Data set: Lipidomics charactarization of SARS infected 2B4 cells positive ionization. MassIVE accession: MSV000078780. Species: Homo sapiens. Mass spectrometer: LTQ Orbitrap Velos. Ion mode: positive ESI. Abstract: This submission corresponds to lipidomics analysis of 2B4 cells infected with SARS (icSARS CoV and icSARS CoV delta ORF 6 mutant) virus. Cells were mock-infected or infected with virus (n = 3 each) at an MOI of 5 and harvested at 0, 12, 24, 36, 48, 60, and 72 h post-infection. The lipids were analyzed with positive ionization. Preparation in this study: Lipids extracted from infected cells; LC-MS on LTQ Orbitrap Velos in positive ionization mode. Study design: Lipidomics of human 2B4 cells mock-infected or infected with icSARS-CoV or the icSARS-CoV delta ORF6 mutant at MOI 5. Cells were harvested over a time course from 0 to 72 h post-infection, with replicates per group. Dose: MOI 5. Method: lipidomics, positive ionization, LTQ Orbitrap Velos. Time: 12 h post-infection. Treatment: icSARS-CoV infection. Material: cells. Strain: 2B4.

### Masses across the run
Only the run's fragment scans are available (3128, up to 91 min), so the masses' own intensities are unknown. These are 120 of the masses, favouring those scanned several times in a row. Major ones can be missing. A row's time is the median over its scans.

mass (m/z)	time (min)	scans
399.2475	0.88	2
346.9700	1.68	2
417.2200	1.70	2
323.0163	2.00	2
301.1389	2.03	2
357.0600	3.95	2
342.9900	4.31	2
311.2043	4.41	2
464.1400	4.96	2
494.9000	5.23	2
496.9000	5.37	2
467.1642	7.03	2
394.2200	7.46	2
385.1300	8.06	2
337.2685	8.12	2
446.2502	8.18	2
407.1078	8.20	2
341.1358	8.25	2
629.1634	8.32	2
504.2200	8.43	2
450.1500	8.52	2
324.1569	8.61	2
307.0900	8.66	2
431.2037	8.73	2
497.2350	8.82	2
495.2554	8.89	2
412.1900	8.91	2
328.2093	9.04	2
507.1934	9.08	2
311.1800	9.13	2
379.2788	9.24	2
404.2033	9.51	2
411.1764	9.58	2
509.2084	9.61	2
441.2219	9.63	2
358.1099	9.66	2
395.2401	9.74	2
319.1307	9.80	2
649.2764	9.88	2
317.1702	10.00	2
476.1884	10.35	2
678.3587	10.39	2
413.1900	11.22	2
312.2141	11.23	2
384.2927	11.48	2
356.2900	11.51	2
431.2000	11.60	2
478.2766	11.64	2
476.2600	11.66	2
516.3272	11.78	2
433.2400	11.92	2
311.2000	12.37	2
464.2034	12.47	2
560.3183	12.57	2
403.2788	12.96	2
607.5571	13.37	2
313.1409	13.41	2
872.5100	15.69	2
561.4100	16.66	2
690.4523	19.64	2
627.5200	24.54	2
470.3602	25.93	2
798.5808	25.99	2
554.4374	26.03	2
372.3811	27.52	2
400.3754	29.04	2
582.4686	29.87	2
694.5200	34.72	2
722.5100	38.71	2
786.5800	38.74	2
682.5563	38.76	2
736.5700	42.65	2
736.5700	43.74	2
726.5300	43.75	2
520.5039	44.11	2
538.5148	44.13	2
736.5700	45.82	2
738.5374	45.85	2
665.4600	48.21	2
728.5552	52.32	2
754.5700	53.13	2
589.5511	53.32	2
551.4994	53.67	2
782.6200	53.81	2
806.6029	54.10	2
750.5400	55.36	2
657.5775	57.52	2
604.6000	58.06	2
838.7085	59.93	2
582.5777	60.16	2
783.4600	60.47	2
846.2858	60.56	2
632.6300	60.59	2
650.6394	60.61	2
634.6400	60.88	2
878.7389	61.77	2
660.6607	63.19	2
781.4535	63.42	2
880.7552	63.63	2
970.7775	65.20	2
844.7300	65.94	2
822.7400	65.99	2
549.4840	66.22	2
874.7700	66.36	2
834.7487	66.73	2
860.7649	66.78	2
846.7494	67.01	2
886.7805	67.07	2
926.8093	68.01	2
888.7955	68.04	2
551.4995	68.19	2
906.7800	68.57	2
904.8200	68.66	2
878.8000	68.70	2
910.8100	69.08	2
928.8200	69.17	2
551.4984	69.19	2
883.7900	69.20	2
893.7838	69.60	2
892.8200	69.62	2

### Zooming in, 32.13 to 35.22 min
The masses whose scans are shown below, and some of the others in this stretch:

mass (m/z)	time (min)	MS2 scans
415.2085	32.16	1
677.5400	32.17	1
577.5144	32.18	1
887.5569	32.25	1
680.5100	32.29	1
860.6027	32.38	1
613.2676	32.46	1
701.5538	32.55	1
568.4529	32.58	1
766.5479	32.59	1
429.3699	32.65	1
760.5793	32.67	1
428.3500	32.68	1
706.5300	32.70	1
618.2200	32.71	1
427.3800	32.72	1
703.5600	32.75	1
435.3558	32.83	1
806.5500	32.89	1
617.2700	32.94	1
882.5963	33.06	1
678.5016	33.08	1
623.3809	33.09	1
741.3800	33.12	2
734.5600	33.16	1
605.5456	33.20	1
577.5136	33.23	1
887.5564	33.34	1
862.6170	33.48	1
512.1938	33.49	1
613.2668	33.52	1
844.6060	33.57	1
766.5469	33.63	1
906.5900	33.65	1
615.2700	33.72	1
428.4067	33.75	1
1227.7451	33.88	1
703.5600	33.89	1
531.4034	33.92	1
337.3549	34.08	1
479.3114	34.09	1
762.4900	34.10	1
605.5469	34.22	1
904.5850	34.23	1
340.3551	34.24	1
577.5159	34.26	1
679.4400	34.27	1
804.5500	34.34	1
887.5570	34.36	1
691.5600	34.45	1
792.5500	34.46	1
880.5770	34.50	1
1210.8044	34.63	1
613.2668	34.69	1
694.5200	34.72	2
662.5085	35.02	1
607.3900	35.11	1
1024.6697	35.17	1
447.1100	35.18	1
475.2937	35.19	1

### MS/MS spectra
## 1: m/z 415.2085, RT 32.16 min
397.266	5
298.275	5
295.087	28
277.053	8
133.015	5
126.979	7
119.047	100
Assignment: Ion formula probably C24H31O6+. A better scan would help confirm this. Some main peaks are unassigned, so the spectrum may be mixed.

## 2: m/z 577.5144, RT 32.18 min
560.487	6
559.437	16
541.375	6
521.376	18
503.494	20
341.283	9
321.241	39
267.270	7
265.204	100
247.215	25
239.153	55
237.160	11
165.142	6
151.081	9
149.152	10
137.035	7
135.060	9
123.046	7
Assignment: Ion formula probably C37H69O4+. A better scan would help confirm this.

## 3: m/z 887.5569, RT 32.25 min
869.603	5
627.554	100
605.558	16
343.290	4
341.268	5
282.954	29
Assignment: Ion C45H85NaO13P+, likely [M+Na]+ of C45H85O13P; structure open. Confidence 0.85. Class: Glycerophospholipids. A better scan would help confirm this.

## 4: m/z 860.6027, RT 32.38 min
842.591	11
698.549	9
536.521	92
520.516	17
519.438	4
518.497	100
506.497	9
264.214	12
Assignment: Composition C46H86NO13+; not identified further. A better scan would help confirm this.

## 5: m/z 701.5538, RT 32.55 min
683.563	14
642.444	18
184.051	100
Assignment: Ion C39H78N2O6P+, likely [M+H]+ of C39H77N2O6P; structure open. Confidence 0.81. Class: Sphingolipids. A better scan would help confirm this.

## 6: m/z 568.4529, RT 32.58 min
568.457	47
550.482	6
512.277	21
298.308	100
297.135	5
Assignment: Formula candidates: C33H62NO6+, score 0.56.

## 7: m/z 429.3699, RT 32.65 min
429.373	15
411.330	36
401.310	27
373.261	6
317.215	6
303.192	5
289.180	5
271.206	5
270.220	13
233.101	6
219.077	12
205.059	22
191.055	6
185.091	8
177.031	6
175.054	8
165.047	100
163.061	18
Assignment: Ion formula probably C29H49O2+. A better scan would help confirm this. Some main peaks are unassigned, so the spectrum may be mixed.

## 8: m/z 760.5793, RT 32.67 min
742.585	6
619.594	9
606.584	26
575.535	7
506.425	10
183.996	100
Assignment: Ion formula probably C42H83NO8P+. A better scan would help confirm this.

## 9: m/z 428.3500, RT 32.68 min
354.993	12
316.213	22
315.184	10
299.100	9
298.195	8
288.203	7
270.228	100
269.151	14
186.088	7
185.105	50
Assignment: Ion formula probably C28H46NO2+. A better scan would help confirm this. Some main peaks are unassigned, so the spectrum may be mixed.

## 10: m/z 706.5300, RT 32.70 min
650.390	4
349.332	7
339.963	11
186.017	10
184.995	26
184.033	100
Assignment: Formula candidates: C36H78NNaO8P+, score 0.14.

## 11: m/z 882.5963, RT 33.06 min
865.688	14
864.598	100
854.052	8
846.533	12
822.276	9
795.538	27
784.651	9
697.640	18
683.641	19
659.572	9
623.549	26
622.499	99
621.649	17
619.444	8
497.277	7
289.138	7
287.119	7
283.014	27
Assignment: Ion formula probably C52H85NO8P+. A better scan would help confirm this.

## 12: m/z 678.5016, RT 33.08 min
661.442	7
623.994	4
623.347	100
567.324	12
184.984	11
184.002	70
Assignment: Composition C36H73NO8P+; not identified further. Some main peaks are unassigned, so the spectrum may be mixed.

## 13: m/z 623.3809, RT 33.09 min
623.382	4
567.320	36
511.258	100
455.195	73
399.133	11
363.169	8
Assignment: Losses from the precursor: C4H8 to 567.320. Formula candidates: C38H56O5P+, score 0.38.

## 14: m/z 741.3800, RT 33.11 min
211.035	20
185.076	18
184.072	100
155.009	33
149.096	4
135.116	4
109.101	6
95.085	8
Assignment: By mass alone: 109.101 C8H13+, 95.085 C7H11+. Formula candidates: C33H63N2O12P2+, score 0.25.

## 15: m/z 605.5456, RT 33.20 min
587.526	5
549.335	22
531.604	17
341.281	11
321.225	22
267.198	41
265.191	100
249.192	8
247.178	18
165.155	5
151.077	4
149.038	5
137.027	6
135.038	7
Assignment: Composition C39H73O4+; not identified further. A better scan would help confirm this.

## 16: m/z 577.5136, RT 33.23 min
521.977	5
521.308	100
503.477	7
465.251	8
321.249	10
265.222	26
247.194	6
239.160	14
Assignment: Ion formula probably C37H69O4+. A better scan would help confirm this. Some main peaks are unassigned, so the spectrum may be mixed.

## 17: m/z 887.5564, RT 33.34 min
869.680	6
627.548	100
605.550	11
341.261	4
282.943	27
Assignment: Composition C45H85NaO13P+; not identified further. A better scan would help confirm this.

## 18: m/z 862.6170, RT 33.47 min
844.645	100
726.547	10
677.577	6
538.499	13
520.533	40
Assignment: Ion formula probably C46H88NO13+. A better scan would help confirm this. Some main peaks are unassigned, so the spectrum may be mixed.

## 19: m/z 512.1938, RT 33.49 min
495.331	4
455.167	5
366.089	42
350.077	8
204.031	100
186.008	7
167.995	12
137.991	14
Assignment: Composition C20H34NO14+; not identified further. A better scan would help confirm this. Some main peaks are unassigned, so the spectrum may be mixed.

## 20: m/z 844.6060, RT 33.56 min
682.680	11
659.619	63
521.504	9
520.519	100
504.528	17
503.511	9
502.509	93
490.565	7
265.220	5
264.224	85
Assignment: Likely the lipid Hex2Cer 34:1;O2 (C46H87NO13, [M+H-H2O]+). A better scan would help confirm this. Confidence 0.71.
Peak formulas, by exact mass:
  659.619: C43H81NO3+•

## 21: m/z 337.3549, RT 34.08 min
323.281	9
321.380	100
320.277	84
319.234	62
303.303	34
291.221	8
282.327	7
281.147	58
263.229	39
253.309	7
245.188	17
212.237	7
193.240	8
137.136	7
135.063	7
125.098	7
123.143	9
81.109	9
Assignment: Ion formula probably C22H45N2+. A better scan would help confirm this. Some main peaks are unassigned, so the spectrum may be mixed.

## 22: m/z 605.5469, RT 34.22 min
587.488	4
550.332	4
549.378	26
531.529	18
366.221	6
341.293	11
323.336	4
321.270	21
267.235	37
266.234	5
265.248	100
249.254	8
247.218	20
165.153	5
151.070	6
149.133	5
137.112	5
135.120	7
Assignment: Ion formula probably C39H73O4+. A better scan would help confirm this.

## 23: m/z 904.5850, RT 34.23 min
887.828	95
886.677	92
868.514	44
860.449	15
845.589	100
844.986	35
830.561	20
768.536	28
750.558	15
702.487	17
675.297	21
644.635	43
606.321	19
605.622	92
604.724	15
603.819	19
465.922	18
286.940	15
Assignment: Ion formula probably C47H87NO13P+.

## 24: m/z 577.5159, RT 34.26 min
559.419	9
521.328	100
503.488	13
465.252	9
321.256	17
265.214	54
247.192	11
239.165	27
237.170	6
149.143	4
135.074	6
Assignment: Ion formula probably C37H69O4+. A better scan would help confirm this.

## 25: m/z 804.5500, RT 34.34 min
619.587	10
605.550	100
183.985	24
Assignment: A weak lead: PC 38:7, C46H78NO8P, [M+H]+. A better scan would help confirm this. Confidence 0.56.
Peak formulas, by exact mass:
  605.550: C42H71NO+•

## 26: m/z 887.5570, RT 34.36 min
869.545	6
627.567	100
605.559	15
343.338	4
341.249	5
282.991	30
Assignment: Likely the lipid PI 38:4 (C47H83O13P, [M+H]+). A better scan would help confirm this. Confidence 0.74.
Peak formulas, by exact mass:
  605.559: C36H78O4P+
  627.567: C42H75O3+
  869.545: C47H82O12P+

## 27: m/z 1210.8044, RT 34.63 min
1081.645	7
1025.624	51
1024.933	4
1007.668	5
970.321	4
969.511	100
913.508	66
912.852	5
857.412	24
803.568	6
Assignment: Ion formula probably C61H109N11NaO12+.

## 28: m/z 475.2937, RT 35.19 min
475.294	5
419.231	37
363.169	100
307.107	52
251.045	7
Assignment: Ion C28H44O4P+, likely [M+H]+ of C28H43O4P; structure open. Confidence 0.99. Class: Organic phosphoric acids and derivatives.
Candidates for C28H43O4P [M+H]+, with the chance of each:
  bis(2,4-ditert-butylphenyl) hydrogen phosphate, CC(C)(C)c1ccc(OP(=O)(O)Oc2ccc(C(C)(C)C)cc2C(C)(C)C)c(C(C)(C)C)c1: 36%
  none of these: 64%
Peak formulas, by exact mass:
  251.045: C12H12O4P+
  307.107: C16H20O4P+
  363.169: C20H28O4P+
  419.231: C24H36O4P+
  475.294: C28H44O4P+ precursor

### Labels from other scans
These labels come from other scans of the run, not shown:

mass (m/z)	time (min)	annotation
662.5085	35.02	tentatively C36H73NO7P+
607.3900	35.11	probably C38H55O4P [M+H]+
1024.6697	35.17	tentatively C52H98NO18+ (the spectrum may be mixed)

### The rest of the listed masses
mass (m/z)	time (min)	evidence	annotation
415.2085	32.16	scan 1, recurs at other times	tentatively C24H31O6+ (the spectrum may be mixed) (perhaps background, or a peak's tail)
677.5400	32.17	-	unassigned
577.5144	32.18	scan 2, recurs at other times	tentatively C37H69O4+ (perhaps background, or a peak's tail)
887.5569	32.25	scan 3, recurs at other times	probably C45H85O13P [M+Na]+ (perhaps background, or a peak's tail)
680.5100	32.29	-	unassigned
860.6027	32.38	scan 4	probably C46H86NO13+
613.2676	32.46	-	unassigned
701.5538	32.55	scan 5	probably C39H77N2O6P [M+H]+
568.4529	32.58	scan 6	unassigned
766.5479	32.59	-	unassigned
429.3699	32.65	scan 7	tentatively C29H49O2+ (the spectrum may be mixed)
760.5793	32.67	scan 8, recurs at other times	tentatively C42H83NO8P+ (perhaps background, or a peak's tail)
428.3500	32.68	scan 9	tentatively C28H46NO2+ (the spectrum may be mixed)
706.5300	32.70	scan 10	unassigned
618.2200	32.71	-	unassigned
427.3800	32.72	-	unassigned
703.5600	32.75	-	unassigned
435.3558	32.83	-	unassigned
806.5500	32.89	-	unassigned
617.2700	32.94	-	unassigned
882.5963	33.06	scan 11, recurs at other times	tentatively C52H85NO8P+ (perhaps background, or a peak's tail)
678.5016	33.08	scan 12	probably C36H73NO8P+ (the spectrum may be mixed)
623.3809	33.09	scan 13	unassigned
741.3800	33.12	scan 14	unassigned
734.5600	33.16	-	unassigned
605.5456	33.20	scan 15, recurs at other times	probably C39H73O4+ (perhaps background, or a peak's tail)
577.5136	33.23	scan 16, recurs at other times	tentatively C37H69O4+ (the spectrum may be mixed) (perhaps background, or a peak's tail)
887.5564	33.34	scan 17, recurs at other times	probably C45H85NaO13P+ (perhaps background, or a peak's tail)
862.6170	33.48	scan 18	tentatively C46H88NO13+ (the spectrum may be mixed)
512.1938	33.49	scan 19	probably C20H34NO14+ (the spectrum may be mixed)
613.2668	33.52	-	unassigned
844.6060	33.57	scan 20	likely Hex2Cer 34:1;O2, C46H87NO13 [M+H-H2O]+
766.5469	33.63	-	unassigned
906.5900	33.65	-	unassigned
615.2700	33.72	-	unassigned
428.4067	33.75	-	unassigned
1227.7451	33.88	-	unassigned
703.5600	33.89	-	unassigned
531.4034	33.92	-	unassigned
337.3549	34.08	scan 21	tentatively C22H45N2+ (the spectrum may be mixed)
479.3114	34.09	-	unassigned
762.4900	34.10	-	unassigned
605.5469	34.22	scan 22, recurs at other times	tentatively C39H73O4+ (perhaps background, or a peak's tail)
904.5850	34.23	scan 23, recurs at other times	tentatively C47H87NO13P+ (perhaps background, or a peak's tail)
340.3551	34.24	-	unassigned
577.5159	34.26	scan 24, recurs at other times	tentatively C37H69O4+ (perhaps background, or a peak's tail)
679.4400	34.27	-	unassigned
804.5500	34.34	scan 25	tentatively PC 38:7, C46H78NO8P [M+H]+
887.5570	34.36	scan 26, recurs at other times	likely PI 38:4, C47H83O13P [M+H]+ (perhaps background, or a peak's tail)
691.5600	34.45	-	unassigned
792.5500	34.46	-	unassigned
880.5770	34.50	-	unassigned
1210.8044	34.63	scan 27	tentatively C61H109N11NaO12+
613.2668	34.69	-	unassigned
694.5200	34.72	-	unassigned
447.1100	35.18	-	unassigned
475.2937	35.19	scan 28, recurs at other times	probably C28H43O4P [M+H]+ (perhaps background, or a peak's tail)